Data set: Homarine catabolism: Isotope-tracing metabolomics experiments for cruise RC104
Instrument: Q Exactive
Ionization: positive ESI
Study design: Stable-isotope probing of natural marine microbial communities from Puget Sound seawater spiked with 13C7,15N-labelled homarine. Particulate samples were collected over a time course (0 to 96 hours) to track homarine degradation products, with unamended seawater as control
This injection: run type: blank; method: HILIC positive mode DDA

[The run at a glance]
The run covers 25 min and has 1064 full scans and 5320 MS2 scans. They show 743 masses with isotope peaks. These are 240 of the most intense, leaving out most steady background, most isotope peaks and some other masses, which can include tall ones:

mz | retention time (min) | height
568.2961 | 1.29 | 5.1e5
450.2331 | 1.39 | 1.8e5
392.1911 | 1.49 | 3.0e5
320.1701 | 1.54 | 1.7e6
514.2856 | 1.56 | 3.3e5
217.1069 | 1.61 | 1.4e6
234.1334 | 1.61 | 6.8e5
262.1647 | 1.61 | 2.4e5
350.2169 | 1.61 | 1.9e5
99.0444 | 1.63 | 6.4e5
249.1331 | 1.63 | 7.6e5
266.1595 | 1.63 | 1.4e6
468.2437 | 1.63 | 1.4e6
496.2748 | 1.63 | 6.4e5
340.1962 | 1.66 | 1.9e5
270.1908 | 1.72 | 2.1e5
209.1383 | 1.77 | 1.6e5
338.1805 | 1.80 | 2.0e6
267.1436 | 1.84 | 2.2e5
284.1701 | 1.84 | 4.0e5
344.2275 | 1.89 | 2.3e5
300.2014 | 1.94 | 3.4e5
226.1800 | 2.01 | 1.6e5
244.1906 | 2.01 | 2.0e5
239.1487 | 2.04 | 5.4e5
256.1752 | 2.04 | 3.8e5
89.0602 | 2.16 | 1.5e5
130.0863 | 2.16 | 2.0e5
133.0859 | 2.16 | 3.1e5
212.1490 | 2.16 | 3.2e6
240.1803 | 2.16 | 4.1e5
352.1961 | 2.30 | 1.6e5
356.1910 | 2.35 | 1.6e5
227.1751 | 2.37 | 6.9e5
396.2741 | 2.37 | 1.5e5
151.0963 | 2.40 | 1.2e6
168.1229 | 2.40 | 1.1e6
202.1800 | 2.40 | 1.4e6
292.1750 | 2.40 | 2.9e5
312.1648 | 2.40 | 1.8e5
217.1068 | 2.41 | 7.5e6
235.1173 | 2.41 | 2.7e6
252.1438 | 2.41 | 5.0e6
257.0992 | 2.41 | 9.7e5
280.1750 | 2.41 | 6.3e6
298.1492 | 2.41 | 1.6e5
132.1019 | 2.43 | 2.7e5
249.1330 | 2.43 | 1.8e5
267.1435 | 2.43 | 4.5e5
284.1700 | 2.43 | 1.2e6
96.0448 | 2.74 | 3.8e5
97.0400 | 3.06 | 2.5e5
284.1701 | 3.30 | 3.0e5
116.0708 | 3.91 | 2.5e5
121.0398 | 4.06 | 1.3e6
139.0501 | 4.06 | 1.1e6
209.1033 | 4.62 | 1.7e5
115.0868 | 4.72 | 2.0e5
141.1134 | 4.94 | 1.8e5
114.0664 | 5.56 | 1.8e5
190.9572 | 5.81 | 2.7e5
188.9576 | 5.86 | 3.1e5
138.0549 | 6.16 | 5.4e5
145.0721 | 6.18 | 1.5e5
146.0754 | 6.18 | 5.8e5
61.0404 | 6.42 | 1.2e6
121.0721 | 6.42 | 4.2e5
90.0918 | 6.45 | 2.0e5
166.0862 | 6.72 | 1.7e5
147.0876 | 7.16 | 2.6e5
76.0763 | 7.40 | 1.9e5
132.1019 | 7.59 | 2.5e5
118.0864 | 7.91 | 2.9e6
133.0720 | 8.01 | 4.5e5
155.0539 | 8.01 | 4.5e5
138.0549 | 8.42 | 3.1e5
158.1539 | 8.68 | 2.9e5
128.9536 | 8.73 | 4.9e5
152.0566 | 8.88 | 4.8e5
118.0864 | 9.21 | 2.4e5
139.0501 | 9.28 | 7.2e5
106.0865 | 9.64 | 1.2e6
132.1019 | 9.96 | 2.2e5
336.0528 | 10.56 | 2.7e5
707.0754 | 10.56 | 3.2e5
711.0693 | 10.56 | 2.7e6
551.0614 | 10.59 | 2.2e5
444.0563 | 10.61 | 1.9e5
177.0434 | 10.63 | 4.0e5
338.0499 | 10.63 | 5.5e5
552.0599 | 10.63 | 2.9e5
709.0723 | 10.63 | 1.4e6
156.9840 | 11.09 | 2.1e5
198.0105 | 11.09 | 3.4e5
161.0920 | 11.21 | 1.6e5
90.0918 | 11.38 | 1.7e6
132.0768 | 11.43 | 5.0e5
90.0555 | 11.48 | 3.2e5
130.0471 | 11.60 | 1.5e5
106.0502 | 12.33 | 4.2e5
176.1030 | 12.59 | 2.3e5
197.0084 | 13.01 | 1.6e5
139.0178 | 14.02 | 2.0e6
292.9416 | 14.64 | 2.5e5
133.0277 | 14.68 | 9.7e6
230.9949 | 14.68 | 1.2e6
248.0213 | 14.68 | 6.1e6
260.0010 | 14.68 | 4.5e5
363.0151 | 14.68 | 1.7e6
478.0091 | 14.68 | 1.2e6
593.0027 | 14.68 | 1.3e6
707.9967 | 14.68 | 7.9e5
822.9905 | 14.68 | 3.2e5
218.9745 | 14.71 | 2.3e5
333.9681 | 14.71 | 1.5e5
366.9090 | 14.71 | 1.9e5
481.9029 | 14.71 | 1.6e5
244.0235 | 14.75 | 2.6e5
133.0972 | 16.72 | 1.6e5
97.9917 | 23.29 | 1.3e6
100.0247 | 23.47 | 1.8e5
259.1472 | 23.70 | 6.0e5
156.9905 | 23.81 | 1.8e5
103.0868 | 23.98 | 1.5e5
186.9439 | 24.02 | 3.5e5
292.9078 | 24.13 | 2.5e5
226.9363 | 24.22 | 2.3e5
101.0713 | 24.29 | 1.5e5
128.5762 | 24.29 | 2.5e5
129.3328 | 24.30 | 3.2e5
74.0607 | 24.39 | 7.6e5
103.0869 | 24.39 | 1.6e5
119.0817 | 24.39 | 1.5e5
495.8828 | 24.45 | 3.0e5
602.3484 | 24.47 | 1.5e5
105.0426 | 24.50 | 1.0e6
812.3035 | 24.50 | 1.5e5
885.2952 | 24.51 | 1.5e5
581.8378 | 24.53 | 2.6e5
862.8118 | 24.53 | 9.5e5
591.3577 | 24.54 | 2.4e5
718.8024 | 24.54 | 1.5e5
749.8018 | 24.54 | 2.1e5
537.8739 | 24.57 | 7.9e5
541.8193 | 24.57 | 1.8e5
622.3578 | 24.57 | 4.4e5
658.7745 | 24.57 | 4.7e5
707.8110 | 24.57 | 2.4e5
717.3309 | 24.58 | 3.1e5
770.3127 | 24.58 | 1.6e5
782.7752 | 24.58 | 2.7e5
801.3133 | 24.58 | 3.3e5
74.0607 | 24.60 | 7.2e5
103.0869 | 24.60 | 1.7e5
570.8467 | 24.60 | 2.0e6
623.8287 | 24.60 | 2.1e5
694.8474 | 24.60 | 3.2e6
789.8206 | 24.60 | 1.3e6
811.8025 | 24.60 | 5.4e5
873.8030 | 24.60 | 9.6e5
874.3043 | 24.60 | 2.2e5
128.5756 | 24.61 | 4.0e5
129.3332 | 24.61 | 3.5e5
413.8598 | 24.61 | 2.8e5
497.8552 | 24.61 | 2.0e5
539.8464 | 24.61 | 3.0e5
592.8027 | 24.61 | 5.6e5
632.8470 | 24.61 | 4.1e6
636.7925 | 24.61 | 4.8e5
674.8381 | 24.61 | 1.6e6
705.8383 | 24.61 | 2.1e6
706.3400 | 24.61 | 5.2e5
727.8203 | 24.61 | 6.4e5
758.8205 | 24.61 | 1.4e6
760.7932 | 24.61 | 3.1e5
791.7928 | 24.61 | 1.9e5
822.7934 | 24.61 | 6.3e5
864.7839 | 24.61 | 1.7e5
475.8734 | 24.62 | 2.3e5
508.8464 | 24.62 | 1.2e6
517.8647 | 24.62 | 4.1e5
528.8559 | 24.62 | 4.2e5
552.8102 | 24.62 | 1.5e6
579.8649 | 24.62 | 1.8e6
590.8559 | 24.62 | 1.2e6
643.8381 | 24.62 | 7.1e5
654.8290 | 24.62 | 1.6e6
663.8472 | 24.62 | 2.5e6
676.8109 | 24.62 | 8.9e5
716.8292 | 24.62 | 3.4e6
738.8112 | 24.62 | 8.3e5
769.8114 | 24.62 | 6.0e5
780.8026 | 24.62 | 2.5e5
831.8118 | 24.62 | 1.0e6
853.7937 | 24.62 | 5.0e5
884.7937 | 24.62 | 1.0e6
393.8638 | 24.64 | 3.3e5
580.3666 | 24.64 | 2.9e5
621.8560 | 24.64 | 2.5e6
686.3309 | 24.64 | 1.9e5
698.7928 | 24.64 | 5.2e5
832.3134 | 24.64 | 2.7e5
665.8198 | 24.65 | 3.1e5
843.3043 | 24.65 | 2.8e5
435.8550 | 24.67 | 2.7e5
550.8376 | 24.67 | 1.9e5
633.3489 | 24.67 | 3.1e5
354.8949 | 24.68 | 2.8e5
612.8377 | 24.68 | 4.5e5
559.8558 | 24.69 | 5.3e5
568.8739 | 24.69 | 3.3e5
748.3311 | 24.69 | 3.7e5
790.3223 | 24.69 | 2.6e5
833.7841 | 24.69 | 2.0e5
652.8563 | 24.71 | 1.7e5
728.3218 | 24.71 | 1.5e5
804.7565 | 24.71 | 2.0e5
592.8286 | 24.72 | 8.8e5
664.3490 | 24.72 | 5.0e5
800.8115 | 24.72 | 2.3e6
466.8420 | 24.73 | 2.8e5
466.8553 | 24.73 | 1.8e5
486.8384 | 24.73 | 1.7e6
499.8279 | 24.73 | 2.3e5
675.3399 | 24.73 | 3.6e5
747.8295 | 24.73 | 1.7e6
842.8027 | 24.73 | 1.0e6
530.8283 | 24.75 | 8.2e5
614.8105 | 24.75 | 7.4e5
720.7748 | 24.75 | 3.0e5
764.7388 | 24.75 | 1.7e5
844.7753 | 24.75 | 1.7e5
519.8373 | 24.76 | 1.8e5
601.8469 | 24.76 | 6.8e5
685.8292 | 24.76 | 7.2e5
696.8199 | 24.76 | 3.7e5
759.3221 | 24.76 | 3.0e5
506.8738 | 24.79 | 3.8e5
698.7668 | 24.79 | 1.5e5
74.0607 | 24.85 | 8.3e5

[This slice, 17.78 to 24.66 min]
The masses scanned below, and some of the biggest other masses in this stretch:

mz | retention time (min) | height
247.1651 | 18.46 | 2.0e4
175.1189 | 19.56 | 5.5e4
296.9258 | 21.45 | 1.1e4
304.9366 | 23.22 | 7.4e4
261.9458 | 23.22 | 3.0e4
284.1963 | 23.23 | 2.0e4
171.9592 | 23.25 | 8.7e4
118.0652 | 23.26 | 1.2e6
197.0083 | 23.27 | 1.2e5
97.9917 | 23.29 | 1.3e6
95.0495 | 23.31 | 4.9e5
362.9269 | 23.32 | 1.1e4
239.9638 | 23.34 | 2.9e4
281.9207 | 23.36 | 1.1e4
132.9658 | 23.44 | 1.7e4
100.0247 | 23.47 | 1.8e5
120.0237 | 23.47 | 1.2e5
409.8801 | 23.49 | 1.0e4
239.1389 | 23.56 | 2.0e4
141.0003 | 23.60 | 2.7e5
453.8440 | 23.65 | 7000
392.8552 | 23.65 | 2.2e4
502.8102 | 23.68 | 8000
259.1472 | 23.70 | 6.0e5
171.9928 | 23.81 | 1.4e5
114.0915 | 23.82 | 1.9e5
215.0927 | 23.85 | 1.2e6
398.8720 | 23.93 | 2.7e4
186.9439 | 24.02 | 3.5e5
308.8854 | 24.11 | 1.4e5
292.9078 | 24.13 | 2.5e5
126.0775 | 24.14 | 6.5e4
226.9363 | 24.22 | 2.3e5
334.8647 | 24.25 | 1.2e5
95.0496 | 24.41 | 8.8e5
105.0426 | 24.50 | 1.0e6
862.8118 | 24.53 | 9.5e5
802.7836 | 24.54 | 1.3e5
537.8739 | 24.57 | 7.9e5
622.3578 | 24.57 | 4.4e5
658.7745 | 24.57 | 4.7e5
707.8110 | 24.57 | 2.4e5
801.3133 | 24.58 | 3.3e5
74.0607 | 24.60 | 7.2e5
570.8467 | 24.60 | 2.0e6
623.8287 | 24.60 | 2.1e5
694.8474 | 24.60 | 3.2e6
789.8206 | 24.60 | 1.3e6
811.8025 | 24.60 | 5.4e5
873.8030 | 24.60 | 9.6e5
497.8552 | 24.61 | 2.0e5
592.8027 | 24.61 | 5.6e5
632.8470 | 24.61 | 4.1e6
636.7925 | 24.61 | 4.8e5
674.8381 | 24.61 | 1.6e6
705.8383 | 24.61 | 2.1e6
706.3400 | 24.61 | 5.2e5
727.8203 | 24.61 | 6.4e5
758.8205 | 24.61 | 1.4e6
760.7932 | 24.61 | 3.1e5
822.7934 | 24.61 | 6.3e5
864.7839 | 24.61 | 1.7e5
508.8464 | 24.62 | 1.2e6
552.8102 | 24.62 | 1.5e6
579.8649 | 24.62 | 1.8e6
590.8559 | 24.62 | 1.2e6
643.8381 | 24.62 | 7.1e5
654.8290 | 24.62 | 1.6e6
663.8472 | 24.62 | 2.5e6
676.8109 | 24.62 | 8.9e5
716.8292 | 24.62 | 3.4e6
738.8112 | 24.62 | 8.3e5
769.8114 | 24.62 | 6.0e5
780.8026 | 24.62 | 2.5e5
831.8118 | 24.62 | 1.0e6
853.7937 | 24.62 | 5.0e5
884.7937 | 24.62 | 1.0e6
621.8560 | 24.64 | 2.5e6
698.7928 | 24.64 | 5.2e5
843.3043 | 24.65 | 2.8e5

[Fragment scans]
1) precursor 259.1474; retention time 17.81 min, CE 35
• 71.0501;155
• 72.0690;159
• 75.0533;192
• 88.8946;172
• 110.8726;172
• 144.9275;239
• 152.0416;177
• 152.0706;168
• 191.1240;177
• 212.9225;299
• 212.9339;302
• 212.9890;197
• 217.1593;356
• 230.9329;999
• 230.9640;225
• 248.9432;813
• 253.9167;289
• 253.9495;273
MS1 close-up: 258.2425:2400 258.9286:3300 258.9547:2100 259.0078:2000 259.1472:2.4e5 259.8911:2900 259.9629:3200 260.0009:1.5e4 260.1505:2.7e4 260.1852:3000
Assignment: Reads as inorganic or metal-containing ion. A better scan would help confirm this.

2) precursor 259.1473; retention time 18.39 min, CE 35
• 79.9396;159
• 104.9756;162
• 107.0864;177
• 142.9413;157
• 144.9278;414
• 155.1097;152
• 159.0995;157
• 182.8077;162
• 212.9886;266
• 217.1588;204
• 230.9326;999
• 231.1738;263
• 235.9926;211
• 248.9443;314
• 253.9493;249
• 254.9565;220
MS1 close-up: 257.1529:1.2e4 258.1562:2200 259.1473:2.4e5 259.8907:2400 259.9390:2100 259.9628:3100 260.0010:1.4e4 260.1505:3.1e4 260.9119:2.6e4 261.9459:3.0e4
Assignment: Reads as inorganic or metal-containing ion. A better scan would help confirm this.

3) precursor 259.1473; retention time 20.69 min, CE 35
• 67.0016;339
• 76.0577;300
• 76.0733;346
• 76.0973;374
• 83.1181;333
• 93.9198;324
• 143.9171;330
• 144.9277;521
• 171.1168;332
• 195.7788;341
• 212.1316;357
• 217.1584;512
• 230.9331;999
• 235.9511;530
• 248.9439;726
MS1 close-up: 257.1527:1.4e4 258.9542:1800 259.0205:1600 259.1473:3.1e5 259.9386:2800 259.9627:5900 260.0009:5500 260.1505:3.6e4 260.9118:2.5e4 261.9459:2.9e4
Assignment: Reads as inorganic or metal-containing ion. A better scan would help confirm this.

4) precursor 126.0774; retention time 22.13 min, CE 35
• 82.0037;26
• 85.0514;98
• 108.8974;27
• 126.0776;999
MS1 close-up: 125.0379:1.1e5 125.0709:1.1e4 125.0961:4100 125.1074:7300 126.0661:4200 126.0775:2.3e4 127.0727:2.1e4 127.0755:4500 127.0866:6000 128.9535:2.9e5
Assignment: Ion formula C4H8N5+; adduct and structure open.

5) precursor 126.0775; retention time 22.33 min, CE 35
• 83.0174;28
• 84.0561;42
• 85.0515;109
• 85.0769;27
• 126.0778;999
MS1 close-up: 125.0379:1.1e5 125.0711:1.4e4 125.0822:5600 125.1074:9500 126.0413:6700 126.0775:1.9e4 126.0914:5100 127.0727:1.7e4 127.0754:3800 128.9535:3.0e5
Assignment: Ion formula C4H8N5+; adduct and structure open. Class: Triazines.
Peaks: 84.0561: C3H6N3+ (loss of CH2N2); 126.0778: C4H8N5+ (precursor)

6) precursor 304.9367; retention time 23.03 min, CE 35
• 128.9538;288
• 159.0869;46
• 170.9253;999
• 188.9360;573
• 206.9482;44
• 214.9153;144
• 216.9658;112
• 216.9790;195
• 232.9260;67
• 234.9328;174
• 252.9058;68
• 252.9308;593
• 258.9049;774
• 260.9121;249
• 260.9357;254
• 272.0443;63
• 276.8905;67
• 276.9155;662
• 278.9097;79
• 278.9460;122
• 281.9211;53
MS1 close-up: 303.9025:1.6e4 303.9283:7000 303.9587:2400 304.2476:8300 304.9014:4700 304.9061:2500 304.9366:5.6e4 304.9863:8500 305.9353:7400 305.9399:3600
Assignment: Reads as inorganic or metal-containing ion.

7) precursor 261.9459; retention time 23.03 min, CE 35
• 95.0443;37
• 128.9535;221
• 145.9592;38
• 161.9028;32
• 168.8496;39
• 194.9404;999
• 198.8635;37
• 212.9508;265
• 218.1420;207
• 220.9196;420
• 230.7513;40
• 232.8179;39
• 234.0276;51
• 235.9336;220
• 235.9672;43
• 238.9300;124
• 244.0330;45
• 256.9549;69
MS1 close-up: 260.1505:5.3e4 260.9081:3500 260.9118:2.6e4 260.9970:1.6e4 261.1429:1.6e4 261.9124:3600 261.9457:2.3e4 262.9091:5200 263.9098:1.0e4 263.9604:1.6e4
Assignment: Reads as inorganic or metal-containing ion.

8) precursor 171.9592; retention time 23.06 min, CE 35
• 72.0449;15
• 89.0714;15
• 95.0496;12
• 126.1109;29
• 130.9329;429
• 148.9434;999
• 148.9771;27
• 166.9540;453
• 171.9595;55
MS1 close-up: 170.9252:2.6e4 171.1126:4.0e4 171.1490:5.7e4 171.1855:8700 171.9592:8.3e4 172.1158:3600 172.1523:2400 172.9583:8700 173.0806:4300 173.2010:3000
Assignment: Reads as inorganic or metal-containing ion.

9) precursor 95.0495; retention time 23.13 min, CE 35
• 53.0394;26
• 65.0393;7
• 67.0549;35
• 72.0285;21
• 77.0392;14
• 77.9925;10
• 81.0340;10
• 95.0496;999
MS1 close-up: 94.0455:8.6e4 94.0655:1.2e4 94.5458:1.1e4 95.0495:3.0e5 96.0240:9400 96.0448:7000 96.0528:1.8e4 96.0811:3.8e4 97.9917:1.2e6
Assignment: Best ion formula, uncertain: C6H7O+.
Peaks: 53.0394: C4H5+ (loss of C2H2O); 65.0393: C5H5+ (loss of CH2O); 67.0549: C5H7+ (loss of CO); 77.0392: C6H5+ (loss of H2O); 81.0340: C5H5O+ (loss of CH2); 95.0496: C6H7O+ (precursor)

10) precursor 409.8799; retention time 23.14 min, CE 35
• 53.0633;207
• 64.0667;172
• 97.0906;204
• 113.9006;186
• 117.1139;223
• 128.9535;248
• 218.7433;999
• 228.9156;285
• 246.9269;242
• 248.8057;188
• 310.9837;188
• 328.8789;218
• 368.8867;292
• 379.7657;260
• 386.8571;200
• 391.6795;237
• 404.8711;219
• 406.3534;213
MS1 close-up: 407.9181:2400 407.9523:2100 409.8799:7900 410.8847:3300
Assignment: Reads as inorganic or metal-containing ion.

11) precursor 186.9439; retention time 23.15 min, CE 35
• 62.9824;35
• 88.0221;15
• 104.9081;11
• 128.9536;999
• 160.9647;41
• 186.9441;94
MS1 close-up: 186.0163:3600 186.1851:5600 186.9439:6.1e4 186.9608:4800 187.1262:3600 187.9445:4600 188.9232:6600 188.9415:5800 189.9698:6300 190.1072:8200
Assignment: Reads as inorganic or metal-containing ion.

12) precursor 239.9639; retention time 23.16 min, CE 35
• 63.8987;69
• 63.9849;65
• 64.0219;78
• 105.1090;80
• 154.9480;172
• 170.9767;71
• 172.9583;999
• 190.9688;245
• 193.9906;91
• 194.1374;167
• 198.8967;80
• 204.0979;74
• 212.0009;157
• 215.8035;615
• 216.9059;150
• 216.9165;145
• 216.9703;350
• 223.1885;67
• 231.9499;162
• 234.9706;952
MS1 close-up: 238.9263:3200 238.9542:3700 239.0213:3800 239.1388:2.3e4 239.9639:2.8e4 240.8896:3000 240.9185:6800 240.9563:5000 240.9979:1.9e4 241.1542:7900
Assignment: Reads as inorganic or metal-containing ion.

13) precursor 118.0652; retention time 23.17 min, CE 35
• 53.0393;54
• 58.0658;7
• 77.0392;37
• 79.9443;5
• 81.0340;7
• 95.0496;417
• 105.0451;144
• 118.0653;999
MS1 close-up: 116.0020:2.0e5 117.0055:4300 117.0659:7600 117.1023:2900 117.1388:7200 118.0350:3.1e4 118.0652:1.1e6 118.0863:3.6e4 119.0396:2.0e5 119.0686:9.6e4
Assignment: Best ion formula, uncertain: C8H8N+.

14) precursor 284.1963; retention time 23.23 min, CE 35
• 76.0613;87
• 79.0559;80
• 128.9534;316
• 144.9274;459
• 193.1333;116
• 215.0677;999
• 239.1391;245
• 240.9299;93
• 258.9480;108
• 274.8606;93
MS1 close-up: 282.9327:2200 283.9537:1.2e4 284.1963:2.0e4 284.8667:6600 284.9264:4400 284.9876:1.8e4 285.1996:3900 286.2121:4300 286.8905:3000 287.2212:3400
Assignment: Reads as inorganic or metal-containing ion. A better scan would help confirm this.

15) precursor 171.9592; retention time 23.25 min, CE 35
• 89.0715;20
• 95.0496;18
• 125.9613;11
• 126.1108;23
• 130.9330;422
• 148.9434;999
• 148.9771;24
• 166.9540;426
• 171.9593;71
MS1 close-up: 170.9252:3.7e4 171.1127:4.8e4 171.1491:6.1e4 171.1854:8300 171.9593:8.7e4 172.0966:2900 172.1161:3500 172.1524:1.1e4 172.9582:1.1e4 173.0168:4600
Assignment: Reads as inorganic or metal-containing ion.

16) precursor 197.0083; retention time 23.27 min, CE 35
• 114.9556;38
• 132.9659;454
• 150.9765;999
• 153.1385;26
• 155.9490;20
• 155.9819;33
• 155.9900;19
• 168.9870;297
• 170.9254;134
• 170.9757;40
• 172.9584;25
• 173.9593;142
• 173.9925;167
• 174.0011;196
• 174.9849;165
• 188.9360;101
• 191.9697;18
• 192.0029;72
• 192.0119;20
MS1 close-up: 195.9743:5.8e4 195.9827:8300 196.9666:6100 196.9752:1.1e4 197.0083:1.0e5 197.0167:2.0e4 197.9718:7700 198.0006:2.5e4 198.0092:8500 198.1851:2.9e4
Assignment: Reads as inorganic or metal-containing ion.

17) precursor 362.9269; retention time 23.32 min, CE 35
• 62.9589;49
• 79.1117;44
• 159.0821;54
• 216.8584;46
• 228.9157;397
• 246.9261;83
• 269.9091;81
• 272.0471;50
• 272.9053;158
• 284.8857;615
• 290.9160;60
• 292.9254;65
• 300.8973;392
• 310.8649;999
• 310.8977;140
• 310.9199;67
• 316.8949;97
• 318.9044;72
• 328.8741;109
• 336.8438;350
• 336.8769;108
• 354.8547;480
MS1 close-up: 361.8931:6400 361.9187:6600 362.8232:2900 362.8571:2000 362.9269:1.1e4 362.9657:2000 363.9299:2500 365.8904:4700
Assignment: Reads as salt cluster ion.

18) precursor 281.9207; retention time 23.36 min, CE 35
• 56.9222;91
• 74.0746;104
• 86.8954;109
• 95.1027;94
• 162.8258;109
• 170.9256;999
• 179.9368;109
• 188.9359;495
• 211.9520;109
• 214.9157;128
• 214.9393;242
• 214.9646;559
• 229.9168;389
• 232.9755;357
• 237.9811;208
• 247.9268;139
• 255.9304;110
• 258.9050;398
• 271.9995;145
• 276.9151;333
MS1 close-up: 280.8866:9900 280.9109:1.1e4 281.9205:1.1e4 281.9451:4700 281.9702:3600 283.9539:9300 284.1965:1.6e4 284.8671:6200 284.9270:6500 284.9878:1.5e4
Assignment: Reads as inorganic or metal-containing ion.

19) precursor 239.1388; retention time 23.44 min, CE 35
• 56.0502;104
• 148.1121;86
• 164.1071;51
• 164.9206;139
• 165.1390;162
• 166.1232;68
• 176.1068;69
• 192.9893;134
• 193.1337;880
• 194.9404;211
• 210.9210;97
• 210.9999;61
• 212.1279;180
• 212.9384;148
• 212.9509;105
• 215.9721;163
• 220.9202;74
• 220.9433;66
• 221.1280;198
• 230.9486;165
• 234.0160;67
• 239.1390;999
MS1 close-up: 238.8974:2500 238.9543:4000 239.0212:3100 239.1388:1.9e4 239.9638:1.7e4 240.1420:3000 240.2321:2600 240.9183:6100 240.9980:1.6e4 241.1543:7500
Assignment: Ion formula C12H19N2O3+; adduct and structure open.

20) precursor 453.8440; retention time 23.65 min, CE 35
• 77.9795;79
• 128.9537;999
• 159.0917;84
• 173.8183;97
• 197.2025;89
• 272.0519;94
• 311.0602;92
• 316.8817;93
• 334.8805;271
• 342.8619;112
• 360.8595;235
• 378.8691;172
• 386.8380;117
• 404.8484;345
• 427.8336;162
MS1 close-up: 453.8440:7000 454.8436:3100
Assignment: Reads as inorganic or metal-containing ion.

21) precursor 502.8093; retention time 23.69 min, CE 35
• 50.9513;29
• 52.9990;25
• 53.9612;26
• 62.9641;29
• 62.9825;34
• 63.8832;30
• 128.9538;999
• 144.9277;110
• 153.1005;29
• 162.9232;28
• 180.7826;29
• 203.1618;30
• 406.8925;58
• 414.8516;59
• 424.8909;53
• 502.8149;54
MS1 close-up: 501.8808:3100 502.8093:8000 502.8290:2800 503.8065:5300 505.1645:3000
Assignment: Reads as inorganic or metal-containing ion.

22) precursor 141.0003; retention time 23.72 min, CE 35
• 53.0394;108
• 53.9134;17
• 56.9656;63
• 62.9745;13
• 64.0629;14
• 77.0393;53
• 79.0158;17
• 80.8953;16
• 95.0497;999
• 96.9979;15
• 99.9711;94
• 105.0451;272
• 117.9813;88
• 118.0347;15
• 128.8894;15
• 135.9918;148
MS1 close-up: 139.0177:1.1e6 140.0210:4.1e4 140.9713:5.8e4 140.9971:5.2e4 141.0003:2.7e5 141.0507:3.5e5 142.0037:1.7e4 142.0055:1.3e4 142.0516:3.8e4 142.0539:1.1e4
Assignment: Ion formula C6H5O2S+; adduct and structure open. Much of the strong signal is not assigned to this ion. The spectrum may be mixed.

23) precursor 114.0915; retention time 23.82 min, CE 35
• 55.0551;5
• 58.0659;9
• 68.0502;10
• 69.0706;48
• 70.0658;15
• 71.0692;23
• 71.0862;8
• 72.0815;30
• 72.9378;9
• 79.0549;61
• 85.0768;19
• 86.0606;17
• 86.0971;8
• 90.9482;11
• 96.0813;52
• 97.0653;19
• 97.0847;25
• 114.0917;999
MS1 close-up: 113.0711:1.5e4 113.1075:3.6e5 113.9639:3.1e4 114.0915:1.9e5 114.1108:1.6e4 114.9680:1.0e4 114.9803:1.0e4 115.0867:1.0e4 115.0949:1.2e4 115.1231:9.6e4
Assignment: Likely formula C6H11NO ([M+H]+, ion C6H12NO+).
Possible structures for C6H13NO2 [M+H-H2O]+ (probability): Aminocaproic acid, NCCCCCC(=O)O 0.08; Leucine, CC(C)CC(N)C(=O)O 0.03; none of these 0.89
Peaks: 55.0551: C4H7+ (loss of C2H5NO); 58.0659: C3H8N+ (loss of C3H4O); 68.0502: C4H6N+ (loss of C2H6O); 69.0706: C5H9+ (loss of CH3NO); 70.0658: C4H8N+ (loss of C2H4O); 71.0862: C5H11+ (loss of HNCO); 72.0815: C4H10N+ (loss of C2H2O); 79.0549: C6H7+ (loss of H2O + NH3); 86.0606: C4H8NO+ (loss of C2H4); 86.0971: C5H12N+ (loss of CO); 96.0813: C6H10N+ (loss of H2O); 97.0653: C6H9O+ (loss of NH3); 114.0917: C6H12NO+ (precursor)

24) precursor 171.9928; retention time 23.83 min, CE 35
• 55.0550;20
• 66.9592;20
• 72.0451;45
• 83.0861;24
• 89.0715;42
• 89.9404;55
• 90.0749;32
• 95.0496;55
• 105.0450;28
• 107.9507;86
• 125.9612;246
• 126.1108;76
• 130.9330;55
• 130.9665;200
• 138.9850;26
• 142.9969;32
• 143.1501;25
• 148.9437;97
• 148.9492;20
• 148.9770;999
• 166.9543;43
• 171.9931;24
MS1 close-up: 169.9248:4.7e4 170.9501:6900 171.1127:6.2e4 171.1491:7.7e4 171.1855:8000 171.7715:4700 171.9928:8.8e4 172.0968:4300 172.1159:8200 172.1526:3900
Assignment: Reads as inorganic or metal-containing ion.

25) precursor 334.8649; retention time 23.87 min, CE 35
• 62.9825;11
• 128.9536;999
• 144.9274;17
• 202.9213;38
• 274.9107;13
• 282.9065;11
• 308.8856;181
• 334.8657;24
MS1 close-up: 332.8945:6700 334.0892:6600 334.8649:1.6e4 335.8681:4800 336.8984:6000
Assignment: Reads as inorganic or metal-containing ion.

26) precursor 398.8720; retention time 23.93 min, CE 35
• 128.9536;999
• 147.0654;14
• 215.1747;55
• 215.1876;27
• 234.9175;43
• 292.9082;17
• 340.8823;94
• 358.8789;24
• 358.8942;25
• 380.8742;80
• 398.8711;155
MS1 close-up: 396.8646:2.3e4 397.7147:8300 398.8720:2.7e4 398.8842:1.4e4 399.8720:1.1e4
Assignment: Reads as inorganic or metal-containing ion.

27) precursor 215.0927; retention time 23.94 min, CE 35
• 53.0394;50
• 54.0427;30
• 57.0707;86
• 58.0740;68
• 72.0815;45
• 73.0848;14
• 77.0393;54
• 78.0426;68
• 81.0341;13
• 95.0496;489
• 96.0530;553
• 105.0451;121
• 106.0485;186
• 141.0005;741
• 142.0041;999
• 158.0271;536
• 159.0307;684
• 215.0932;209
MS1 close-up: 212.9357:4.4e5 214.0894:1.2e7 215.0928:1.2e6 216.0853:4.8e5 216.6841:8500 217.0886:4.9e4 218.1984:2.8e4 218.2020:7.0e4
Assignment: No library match. Formula: undetermined. Neutral losses: C4H8 to 159.0307. Low-mass fragments fit 105.0451 C6H5N2+, 95.0496 C6H7O+, 77.0393 C6H5+.

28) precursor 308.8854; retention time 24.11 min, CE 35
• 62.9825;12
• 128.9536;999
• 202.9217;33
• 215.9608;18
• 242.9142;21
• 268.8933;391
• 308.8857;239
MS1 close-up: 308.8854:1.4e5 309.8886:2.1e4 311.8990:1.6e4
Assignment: Reads as inorganic or metal-containing ion.

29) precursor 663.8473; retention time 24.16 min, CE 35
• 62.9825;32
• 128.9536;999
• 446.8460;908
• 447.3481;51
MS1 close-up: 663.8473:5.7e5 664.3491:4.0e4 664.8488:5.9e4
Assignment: Reads as inorganic or metal-containing ion.

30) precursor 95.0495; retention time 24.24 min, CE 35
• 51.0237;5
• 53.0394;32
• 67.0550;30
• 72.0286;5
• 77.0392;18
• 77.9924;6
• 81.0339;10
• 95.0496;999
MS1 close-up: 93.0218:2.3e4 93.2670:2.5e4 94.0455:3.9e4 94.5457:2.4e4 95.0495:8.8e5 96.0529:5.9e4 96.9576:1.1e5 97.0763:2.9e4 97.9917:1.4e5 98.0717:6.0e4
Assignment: Likely formula C6H6O ([M+H]+, ion C6H7O+).
Possible structures for C6H6O [M+H]+ (probability): Phenol, Oc1ccccc1 0.56; none of these 0.44
Peaks: 51.0237: C4H3+ (loss of C2H4O); 53.0394: C4H5+ (loss of C2H2O); 67.0550: C5H7+ (loss of CO); 77.0392: C6H5+ (loss of H2O); 81.0339: C5H5O+ (loss of CH2); 95.0496: C6H7O+ (precursor)

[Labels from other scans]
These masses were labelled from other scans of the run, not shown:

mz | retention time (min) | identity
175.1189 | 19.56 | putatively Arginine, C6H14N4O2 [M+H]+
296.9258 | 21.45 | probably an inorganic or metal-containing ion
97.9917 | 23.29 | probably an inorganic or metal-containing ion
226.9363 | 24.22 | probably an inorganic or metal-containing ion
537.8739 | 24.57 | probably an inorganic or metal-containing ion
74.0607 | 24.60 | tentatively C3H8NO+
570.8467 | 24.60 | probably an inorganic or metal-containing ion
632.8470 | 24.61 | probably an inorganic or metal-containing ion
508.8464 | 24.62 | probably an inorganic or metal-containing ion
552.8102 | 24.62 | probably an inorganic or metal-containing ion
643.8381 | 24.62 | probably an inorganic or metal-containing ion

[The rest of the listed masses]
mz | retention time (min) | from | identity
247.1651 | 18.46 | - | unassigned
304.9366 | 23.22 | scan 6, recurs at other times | probably an inorganic or metal-containing ion (perhaps background, or a peak's tail)
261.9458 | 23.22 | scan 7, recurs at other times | probably an inorganic or metal-containing ion (perhaps background, or a peak's tail)
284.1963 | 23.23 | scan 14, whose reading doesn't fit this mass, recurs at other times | unassigned (perhaps background, or a peak's tail)
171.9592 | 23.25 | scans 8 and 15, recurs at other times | probably an inorganic or metal-containing ion (perhaps background, or a peak's tail)
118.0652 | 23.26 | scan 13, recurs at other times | tentatively C8H8N+ (perhaps background, or a peak's tail)
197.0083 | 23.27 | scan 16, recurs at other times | probably an inorganic or metal-containing ion (perhaps background, or a peak's tail)
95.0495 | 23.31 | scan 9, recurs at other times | tentatively C6H7O+ (perhaps background, or a peak's tail)
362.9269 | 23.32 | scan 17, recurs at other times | probably a salt cluster ion (perhaps background, or a peak's tail)
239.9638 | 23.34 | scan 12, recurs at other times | probably an inorganic or metal-containing ion (perhaps background, or a peak's tail)
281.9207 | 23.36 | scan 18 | probably an inorganic or metal-containing ion
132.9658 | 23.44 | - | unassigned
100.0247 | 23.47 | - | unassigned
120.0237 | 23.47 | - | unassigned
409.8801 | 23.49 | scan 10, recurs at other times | probably an inorganic or metal-containing ion (perhaps background, or a peak's tail)
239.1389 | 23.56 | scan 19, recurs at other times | probably C12H19N2O3+ (perhaps background, or a peak's tail)
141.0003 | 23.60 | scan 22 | probably C6H5O2S+ (the spectrum may be mixed)
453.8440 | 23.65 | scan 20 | probably an inorganic or metal-containing ion
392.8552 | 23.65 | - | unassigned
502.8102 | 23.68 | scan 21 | probably an inorganic or metal-containing ion
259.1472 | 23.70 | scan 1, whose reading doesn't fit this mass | unassigned
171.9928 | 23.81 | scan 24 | probably an inorganic or metal-containing ion
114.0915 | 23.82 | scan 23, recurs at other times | probably C6H11NO [M+H]+ (perhaps background, or a peak's tail)
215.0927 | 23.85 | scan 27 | unassigned
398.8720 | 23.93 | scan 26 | probably an inorganic or metal-containing ion
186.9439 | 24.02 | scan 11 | probably an inorganic or metal-containing ion
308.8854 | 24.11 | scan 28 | probably an inorganic or metal-containing ion
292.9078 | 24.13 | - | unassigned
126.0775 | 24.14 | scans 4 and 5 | C4H8N5+
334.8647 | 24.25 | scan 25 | probably an inorganic or metal-containing ion
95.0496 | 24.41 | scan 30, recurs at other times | probably C6H6O [M+H]+ (perhaps background, or a peak's tail)
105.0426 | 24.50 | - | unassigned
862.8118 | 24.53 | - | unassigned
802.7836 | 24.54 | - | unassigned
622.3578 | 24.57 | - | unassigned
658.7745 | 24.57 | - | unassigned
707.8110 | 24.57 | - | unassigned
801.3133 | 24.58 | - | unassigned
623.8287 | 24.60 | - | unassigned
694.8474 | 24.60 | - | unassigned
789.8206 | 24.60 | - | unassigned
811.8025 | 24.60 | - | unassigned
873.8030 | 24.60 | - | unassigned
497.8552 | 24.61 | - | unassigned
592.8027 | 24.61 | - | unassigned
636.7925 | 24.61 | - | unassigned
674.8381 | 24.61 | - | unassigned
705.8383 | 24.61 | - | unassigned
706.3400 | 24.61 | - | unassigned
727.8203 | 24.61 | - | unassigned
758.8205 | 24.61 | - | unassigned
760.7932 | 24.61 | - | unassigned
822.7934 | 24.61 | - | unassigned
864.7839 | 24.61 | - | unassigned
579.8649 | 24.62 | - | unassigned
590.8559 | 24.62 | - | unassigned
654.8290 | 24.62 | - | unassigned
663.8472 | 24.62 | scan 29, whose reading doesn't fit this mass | unassigned
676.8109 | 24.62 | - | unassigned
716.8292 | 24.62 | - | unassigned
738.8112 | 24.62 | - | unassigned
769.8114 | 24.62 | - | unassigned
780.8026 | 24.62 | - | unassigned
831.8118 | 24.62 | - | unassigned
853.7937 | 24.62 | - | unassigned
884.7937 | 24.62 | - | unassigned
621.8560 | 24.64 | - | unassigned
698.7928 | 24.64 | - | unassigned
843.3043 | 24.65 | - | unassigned